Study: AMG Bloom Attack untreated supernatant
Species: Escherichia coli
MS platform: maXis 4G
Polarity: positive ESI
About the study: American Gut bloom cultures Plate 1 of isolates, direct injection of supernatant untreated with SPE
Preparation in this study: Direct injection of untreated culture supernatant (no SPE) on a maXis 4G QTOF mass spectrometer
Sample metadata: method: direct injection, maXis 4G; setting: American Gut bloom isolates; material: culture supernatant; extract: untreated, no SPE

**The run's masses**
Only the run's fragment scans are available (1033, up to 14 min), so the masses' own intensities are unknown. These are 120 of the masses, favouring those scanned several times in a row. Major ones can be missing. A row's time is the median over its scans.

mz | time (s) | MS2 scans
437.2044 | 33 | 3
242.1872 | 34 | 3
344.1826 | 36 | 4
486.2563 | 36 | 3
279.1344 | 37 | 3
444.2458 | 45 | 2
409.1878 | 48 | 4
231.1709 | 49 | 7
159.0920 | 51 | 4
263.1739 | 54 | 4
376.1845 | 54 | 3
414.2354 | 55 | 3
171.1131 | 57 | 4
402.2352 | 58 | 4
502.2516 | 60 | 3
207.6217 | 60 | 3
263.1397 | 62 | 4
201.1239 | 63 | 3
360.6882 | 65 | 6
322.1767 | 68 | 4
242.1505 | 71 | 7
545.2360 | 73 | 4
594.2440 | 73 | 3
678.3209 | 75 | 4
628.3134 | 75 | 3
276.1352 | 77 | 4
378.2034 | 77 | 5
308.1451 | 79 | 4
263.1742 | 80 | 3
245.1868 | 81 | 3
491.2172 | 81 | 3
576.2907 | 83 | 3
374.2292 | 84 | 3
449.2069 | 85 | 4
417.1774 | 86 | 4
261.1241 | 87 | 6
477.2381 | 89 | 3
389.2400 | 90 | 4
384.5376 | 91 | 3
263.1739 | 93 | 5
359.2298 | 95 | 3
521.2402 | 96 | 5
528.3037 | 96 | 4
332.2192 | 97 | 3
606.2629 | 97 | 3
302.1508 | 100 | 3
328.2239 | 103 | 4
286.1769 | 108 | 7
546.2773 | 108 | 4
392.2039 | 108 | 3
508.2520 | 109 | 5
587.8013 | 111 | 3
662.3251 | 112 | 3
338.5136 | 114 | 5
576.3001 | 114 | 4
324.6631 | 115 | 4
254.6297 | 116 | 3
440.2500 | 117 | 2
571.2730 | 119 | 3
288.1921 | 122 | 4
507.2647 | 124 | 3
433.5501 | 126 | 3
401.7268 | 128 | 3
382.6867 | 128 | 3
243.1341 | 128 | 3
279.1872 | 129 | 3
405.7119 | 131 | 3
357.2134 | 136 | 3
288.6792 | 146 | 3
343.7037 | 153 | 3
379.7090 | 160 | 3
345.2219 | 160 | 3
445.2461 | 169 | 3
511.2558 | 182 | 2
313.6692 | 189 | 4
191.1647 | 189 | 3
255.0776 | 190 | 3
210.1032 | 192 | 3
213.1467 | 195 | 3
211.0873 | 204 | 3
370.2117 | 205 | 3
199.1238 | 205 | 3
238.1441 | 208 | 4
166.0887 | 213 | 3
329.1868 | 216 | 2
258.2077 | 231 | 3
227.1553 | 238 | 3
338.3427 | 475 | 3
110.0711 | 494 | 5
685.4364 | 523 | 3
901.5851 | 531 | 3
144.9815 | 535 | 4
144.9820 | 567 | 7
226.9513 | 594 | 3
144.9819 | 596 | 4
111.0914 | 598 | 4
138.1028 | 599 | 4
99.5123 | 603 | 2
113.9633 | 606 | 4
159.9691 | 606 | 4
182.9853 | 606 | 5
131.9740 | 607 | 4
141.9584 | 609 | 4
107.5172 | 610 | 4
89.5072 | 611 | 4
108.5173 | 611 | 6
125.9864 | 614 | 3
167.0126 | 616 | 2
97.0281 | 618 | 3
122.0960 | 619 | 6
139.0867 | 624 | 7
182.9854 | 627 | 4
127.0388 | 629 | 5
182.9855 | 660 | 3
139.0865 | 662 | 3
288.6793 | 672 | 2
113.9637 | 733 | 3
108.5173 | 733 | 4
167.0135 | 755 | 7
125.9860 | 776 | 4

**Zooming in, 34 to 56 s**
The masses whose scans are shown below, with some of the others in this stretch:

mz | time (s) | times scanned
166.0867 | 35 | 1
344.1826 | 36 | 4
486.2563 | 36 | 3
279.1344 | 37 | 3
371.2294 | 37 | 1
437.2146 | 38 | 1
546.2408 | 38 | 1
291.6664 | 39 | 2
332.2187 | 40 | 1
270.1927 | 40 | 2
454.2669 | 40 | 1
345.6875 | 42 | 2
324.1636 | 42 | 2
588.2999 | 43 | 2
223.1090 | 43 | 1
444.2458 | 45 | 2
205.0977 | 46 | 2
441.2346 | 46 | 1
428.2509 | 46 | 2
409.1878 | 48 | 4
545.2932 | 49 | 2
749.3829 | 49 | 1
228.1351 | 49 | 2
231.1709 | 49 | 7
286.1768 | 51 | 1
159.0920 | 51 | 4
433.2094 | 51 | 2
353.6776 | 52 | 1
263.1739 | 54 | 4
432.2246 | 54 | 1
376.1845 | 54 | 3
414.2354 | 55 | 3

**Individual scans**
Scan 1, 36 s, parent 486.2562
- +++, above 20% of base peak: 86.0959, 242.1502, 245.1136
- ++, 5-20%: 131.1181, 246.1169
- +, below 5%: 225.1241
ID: Tentative composition C21H36N5O8+.
Peaks: 245.1136 C10H17N2O5+; 242.1502 C11H20N3O3+; 225.1241 C11H17N2O3+; 131.1181 C6H15N2O+; 86.0959 C5H12N+

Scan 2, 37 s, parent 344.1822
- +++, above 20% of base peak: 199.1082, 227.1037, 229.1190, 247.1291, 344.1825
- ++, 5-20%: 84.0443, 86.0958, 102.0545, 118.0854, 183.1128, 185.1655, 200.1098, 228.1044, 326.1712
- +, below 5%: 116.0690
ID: Tentatively Pro-Glu-Val, CC(C)C(NC(=O)C(CCC(=O)O)NC(=O)C1CCCN1)C(=O)O or a related isomer (C15H25N3O6, [M+H]+). Class: Carboxylic acids and derivatives.
Peaks: 344.1825 C15H26N3O6+ (precursor); 326.1712 C15H24N3O5+ loss of H2O; 247.1291 C10H19N2O5+ loss of C5H7NO; 229.1190 C10H17N2O4+; 227.1037 C10H15N2O4+; 199.1082 C9H15N2O3+; 185.1655 C10H21N2O+; 183.1128 C9H15N2O2+; 118.0854 C5H12NO2+; 102.0545 C4H8NO2+; 86.0958 C5H12N+; 84.0443 C4H6NO+

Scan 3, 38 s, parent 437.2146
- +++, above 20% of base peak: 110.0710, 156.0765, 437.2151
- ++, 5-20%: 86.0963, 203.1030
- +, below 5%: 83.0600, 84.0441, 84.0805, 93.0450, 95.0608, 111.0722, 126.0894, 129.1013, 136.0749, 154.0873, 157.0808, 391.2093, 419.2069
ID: C19H29N6O6+; most likely C19H30N6O7 as [M+H-H2O]+. No structure assigned. A better scan would help confirm this.
Candidates for C19H30N6O7 [M+H-H2O]+, with the chance of each: CCC(C)C(NC(=O)CNC(=O)C(N)CCC(=O)O)C(=O)NC(Cc1cnc[nH]1)C(=O)O (in silico), p=0.11; not listed, p=0.89
Peaks: 437.2151 C19H29N6O6+ (precursor); 419.2069 C19H27N6O5+ loss of H2O; 391.2093 C18H27N6O4+ loss of CH2O2; 156.0765 C6H10N3O2+; 154.0873 C8H12NO2+; 136.0749 C8H10NO+; 110.0710 C5H8N3+; 95.0608 C5H7N2+; 93.0450 C5H5N2+; 86.0963 C5H12N+; 84.0805 C5H10N+; 84.0441 C4H6NO+; 83.0600 C4H7N2+

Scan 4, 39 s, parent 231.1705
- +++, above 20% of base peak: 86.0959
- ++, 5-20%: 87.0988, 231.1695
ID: Tentatively H-Ile-Val-OH, CCC(C)C(N)C(=O)NC(C(=O)O)C(C)C or a related isomer (C11H22N2O3, [M+H]+). Class: Carboxylic acids and derivatives.
Peaks: 231.1695 C11H23N2O3+ (precursor); 86.0959 C5H12N+

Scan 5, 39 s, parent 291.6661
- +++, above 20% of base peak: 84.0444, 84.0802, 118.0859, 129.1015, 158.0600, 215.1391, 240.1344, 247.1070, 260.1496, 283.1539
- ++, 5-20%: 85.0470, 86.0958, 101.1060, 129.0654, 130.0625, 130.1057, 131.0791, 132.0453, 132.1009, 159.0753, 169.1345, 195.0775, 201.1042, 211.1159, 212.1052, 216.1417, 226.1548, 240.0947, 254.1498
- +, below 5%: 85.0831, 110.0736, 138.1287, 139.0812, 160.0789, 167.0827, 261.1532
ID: Low-mass fragments fit 86.0958 C5H12N+, 84.0802 C5H10N+, 84.0444 C4H6NO+. Possible markers: 84.0802 (lysine or pipecolate immonium), 84.0444 (glutamate or glutamine fragment).

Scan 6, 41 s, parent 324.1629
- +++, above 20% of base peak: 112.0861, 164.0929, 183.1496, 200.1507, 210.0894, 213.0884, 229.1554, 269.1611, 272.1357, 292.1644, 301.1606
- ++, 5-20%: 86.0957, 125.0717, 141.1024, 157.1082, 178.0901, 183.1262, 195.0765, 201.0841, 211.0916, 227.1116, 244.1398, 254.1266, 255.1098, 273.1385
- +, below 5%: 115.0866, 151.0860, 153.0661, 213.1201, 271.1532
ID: Low-mass fragments fit 157.1082 C6H13N4O+, 125.0717 C6H9N2O+, 86.0957 C5H12N+.

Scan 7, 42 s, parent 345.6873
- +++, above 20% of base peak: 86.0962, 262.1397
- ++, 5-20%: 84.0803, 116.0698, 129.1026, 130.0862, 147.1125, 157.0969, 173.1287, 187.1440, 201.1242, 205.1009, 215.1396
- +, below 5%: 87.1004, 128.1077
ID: Low-mass fragments fit 116.0698 C5H10NO2+, 86.0962 C5H12N+, 84.0803 C5H10N+. Possible markers: 86.0962 (leucine or isoleucine immonium), 84.0803 (lysine or pipecolate immonium).

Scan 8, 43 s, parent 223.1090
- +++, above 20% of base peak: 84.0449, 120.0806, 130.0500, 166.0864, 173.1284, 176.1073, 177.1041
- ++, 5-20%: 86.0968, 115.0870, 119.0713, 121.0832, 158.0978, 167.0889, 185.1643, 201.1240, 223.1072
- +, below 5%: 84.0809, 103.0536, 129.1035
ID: Tentatively Glycyl-phenylalanine, NCC(=O)NC(Cc1ccccc1)C(=O)O or a related isomer (C11H14N2O3, [M+H]+). Class: Carboxylic acids and derivatives.
Candidates for C11H14N2O3 [M+H]+, with the chance of each: Glycyl-phenylalanine, NCC(=O)NC(Cc1ccccc1)C(=O)O, p=0.33; not listed, p=0.67
Peaks: 223.1072 C11H15N2O3+ (precursor); 166.0864 C9H12NO2+ loss of C2H3NO; 130.0500 C5H8NO3+ loss of C6H7N; 120.0806 C8H10N+; 119.0713 C5H11O3+; 115.0870 C5H11N2O+; 103.0536 C8H7+; 86.0968 C5H12N+; 84.0809 C5H10N+; 84.0449 C4H6NO+

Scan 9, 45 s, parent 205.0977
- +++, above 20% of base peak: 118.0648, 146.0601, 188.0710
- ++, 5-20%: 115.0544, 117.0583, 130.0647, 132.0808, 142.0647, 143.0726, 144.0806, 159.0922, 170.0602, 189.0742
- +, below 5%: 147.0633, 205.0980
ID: Level 2: Tryptophan | C11H12N2O2 | [M+H]+ | NC(Cc1c[nH]c2ccccc12)C(=O)O. Class: Organoheterocyclic compounds / Indoles and derivatives.
Peaks: 205.0980 C11H13N2O2+ (precursor); 188.0710 C11H10NO2+ loss of NH3; 170.0602 C11H8NO+ loss of H2O + NH3; 159.0922 C10H11N2+ tryptophan immonium; 146.0601 C9H8NO+ loss of C2H5NO; 144.0806 C10H10N+ loss of CH3NO2; 143.0726 C10H9N+•; 142.0647 C10H8N+ loss of CH5NO2; 132.0808 C9H10N+ (piece *Cc1c[nH]c2ccccc12); 130.0647 C9H8N+ indolylmethyl (quinolinium); 118.0648 C8H8N+ (piece *c1c[nH]c2ccccc12); 115.0544 C9H7+ loss of C2H6N2O2

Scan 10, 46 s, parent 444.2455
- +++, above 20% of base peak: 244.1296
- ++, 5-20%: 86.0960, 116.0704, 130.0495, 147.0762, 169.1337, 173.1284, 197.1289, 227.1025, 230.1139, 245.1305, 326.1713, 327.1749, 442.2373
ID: C19H34N5O7+; most likely C19H33N5O7 as [M+H]+. No structure assigned.
Candidates for C19H33N5O7 [M+H]+, with the chance of each: CCC(C)C(NC(=O)C(N)CO)C(=O)N1CCCC1C(=O)NC(CCC(N)=O)C(=O)O (in silico), p=0.09; CC(C)CC(NC(=O)C(N)CO)C(=O)N1CCCC1C(=O)NC(CCC(N)=O)C(=O)O (in silico), p=0.06; not listed, p=0.85
Peaks: 326.1713 C15H24N3O5+; 244.1296 C10H18N3O4+; 230.1139 C9H16N3O4+; 227.1025 C10H15N2O4+; 197.1289 C10H17N2O2+; 173.1284 C8H17N2O2+; 169.1337 C9H17N2O+; 147.0762 C5H11N2O3+; 130.0495 C5H8NO3+; 116.0704 C5H10NO2+; 86.0960 C5H12N+

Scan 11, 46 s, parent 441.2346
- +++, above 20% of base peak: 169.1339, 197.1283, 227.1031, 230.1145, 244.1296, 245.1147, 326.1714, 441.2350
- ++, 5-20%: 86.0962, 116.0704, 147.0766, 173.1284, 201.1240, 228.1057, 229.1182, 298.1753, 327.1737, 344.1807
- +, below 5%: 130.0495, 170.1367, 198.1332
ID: C20H33N4O7+; most likely C20H32N4O7 as [M+H]+. No structure assigned.
Candidates for C20H32N4O7 [M+H]+, with the chance of each: CC(C)C(NC(=O)C1CCCN1)C(=O)NC(CCC(=O)O)C(=O)N1CCCC1C(=O)O (in silico), p=0.14; not listed, p=0.86
Peaks: 441.2350 C20H33N4O7+ (precursor); 344.1807 C15H26N3O6+ loss of C5H7NO; 326.1714 C15H24N3O5+; 298.1753 C14H24N3O4+; 245.1147 C10H17N2O5+; 244.1296 C10H18N3O4+; 230.1145 C9H16N3O4+; 229.1182 C10H17N2O4+; 227.1031 C10H15N2O4+; 201.1240 C9H17N2O3+; 197.1283 C10H17N2O2+; 173.1284 C8H17N2O2+; 169.1339 C9H17N2O+; 147.0766 C5H11N2O3+; 130.0495 C5H8NO3+; 116.0704 C5H10NO2+; 86.0962 C5H12N+

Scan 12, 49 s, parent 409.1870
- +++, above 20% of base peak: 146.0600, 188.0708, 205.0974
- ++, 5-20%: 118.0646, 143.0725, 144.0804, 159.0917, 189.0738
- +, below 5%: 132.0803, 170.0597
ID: Comes out with scan 9, and the two masses fit one molecule, C11H12N2O2, as [M+H]+ there and [2M+H]+ here. That would make the ion C22H25N4O4+.
Peaks: 205.0974 C11H13N2O2+; 188.0708 C11H10NO2+; 170.0597 C11H8NO+; 159.0917 C10H11N2+; 146.0600 C9H8NO+; 144.0804 C10H10N+; 132.0803 C9H10N+; 118.0646 C8H8N+

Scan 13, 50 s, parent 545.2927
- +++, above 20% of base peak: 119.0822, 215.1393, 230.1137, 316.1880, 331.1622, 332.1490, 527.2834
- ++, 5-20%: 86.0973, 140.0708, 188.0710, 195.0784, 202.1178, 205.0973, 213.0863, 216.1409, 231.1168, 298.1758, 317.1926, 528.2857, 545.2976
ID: C23H41N6O9+; most likely C23H40N6O9 as [M+H]+. No structure assigned.
Candidates for C23H40N6O9 [M+H]+, with the chance of each: CC(C)C(NC(=O)C1CCCN1C(=O)C(NC(=O)C(CCC(N)=O)NC(=O)C(N)C(C)O)C(C)O)C(=O)O (in silico), p=0.22; not listed, p=0.78
Peaks: 545.2976 C23H41N6O9+ (precursor); 527.2834 C23H39N6O8+ loss of H2O; 332.1490 C15H24O8+•; 331.1622 C13H23N4O6+; 316.1880 C14H26N3O5+; 298.1758 C14H24N3O4+; 230.1137 C9H16N3O4+; 215.1393 C10H19N2O3+; 213.0863 C9H13N2O4+; 205.0973 C11H13N2O2+; 188.0710 C11H10NO2+; 140.0708 C7H10NO2+; 119.0822 C4H11N2O2+; 86.0973 C5H12N+

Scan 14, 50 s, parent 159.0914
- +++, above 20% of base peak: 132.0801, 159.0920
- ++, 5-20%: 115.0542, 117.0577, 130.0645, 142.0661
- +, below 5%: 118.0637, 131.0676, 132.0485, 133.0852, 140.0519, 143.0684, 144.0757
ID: C10H11N2+; most likely C10H10N2 as [M+H]+. No structure assigned.
Candidates for C10H10N2 [M+H]+, with the chance of each: 1,2,3,4-tetrahydropyrrolo[2,3-b]indole, c1ccc2c3c([nH]c2c1)NCC3, p=0.29; 4-(1H-pyridin-4-ylidene)-1H-pyridine, C1=CC(=C2C=CNC=C2)C=CN1, p=0.07; 3-(aziridin-2-yl)-1H-indole, c1ccc2c(C3CN3)c[nH]c2c1, p=0.05; 1,2,3,4-tetrahydropyrrolo[3,4-b]indole, c1ccc2c3c([nH]c2c1)CNC3, p=0.05; 2-(1H-indol-3-yl)ethanimine, N=CCc1c[nH]c2ccccc12, p=0.04; not listed, p=0.50
Peaks: 159.0920 C10H11N2+ (precursor); 142.0661 C10H8N+ loss of NH3; 132.0801 C9H10N+ loss of HCN; 130.0645 C9H8N+ loss of CH3N; 117.0577 C8H7N+•; 115.0542 C9H7+ loss of CH4N2

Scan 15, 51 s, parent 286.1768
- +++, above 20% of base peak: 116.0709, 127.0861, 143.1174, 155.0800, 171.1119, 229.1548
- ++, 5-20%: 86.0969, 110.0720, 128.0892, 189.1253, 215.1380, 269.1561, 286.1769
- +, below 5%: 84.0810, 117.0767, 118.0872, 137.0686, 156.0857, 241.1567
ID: C13H24N3O4+; most likely C13H23N3O4 as [M+H]+. No structure assigned. Class: Carboxylic acids and derivatives.
Candidates for C13H23N3O4 [M+H]+, with the chance of each: Gly-Leu-Pro, CC(C)CC(NC(=O)CN)C(=O)N1CCCC1C(=O)O, p=0.15; Gly-Ile-Pro, CCC(C)C(NC(=O)CN)C(=O)N1CCCC1C(=O)O, p=0.05; not listed, p=0.80
Peaks: 286.1769 C13H24N3O4+ (precursor); 229.1548 C11H21N2O3+ loss of C2H3NO; 215.1380 C10H19N2O3+ loss of C3H5NO; 171.1119 C8H15N2O2+; 143.1174 C7H15N2O+; 127.0861 C6H11N2O+; 118.0872 C5H12NO2+; 116.0709 C5H10NO2+; 110.0720 C5H8N3+; 86.0969 C5H12N+; 84.0810 C5H10N+

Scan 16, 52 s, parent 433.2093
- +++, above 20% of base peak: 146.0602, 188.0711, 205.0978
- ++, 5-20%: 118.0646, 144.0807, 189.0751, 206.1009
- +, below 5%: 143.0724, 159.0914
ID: C21H29N4O6+; most likely C21H28N4O6 as [M+H]+. No structure assigned.
Peaks: 205.0978 C11H13N2O2+; 188.0711 C11H10NO2+; 159.0914 C10H11N2+; 146.0602 C9H8NO+; 144.0807 C10H10N+; 118.0646 C8H8N+

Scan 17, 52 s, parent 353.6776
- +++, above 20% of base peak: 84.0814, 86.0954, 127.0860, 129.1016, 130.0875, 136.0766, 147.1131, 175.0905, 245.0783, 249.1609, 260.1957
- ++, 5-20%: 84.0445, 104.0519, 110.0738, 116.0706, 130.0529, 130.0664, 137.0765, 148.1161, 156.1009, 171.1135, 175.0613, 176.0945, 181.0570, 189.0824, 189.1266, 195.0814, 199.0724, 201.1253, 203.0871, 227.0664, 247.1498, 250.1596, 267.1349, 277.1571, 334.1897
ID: Low-mass fragments fit 136.0766 C8H10NO+, 130.0664 C9H8N+, 116.0706 C5H10NO2+, 84.0814 C5H10N+, 84.0445 C4H6NO+. Possible markers: 136.0766 (tyrosine immonium), 84.0814 (lysine or pipecolate immonium).

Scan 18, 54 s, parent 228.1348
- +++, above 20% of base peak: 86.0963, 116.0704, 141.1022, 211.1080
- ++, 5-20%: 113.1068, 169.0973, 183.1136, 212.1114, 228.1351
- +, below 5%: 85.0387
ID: The ion is C10H18N3O3+. Class: Carboxylic acids and derivatives.
Candidates for C10H17N3O3 [M+H]+, with the chance of each: CC(C)CC1NC(=O)C(CC(N)=O)NC1=O, p=0.18; Cordycedipeptide A, CCC(C)C1NC(=O)C(CC(N)=O)NC1=O, p=0.15; not listed, p=0.67
Peaks: 228.1351 C10H18N3O3+ (precursor); 211.1080 C10H15N2O3+ loss of NH3; 183.1136 C9H15N2O2+ loss of CH3NO; 169.0973 C8H13N2O2+ loss of C2H5NO; 141.1022 C7H13N2O+ loss of C3H5NO2; 116.0704 C5H10NO2+; 113.1068 C6H13N2+; 86.0963 C5H12N+

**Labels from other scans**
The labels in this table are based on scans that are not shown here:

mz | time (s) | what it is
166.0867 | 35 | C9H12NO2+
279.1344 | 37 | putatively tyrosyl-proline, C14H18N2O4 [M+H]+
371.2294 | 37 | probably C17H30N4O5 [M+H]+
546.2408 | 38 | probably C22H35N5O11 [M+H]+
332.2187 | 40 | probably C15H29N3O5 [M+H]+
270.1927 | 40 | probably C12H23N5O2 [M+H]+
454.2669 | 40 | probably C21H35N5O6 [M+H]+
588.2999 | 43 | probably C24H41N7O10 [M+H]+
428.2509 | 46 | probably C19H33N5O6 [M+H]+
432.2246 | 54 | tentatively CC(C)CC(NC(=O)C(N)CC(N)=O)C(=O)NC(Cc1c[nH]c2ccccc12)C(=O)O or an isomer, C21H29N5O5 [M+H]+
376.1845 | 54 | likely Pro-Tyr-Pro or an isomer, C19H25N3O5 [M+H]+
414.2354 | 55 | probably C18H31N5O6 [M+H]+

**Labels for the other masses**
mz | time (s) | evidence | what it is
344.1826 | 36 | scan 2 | tentatively Pro-Glu-Val or an isomer, C15H25N3O6 [M+H]+
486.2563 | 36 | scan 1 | tentatively C21H36N5O8+
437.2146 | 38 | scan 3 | probably C19H30N6O7 [M+H-H2O]+
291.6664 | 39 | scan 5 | not assigned
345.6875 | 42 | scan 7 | not assigned
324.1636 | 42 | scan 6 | not assigned
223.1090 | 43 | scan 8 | tentatively Glycyl-phenylalanine or an isomer, C11H14N2O3 [M+H]+
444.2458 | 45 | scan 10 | probably C19H33N5O7 [M+H]+
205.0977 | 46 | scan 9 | putatively Tryptophan, C11H12N2O2 [M+H]+
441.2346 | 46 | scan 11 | probably C20H32N4O7 [M+H]+
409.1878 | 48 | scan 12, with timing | probably [2M+H]+ of the molecule that gives 205.0977 (putatively Tryptophan)
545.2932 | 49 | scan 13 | probably C23H40N6O9 [M+H]+
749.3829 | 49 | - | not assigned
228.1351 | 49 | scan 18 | C10H18N3O3+
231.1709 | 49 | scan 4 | tentatively H-Ile-Val-OH or an isomer, C11H22N2O3 [M+H]+
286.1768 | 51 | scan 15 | probably C13H23N3O4 [M+H]+
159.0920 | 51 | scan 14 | probably C10H10N2 [M+H]+
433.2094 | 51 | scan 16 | probably C21H28N4O6 [M+H]+
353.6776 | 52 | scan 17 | not assigned
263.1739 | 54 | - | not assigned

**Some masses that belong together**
- At 46 s, 2 masses probably come from one molecule, putatively Tryptophan (C11H12N2O2): 205.0977 [M+H]+ and 409.1878 [2M+H]+.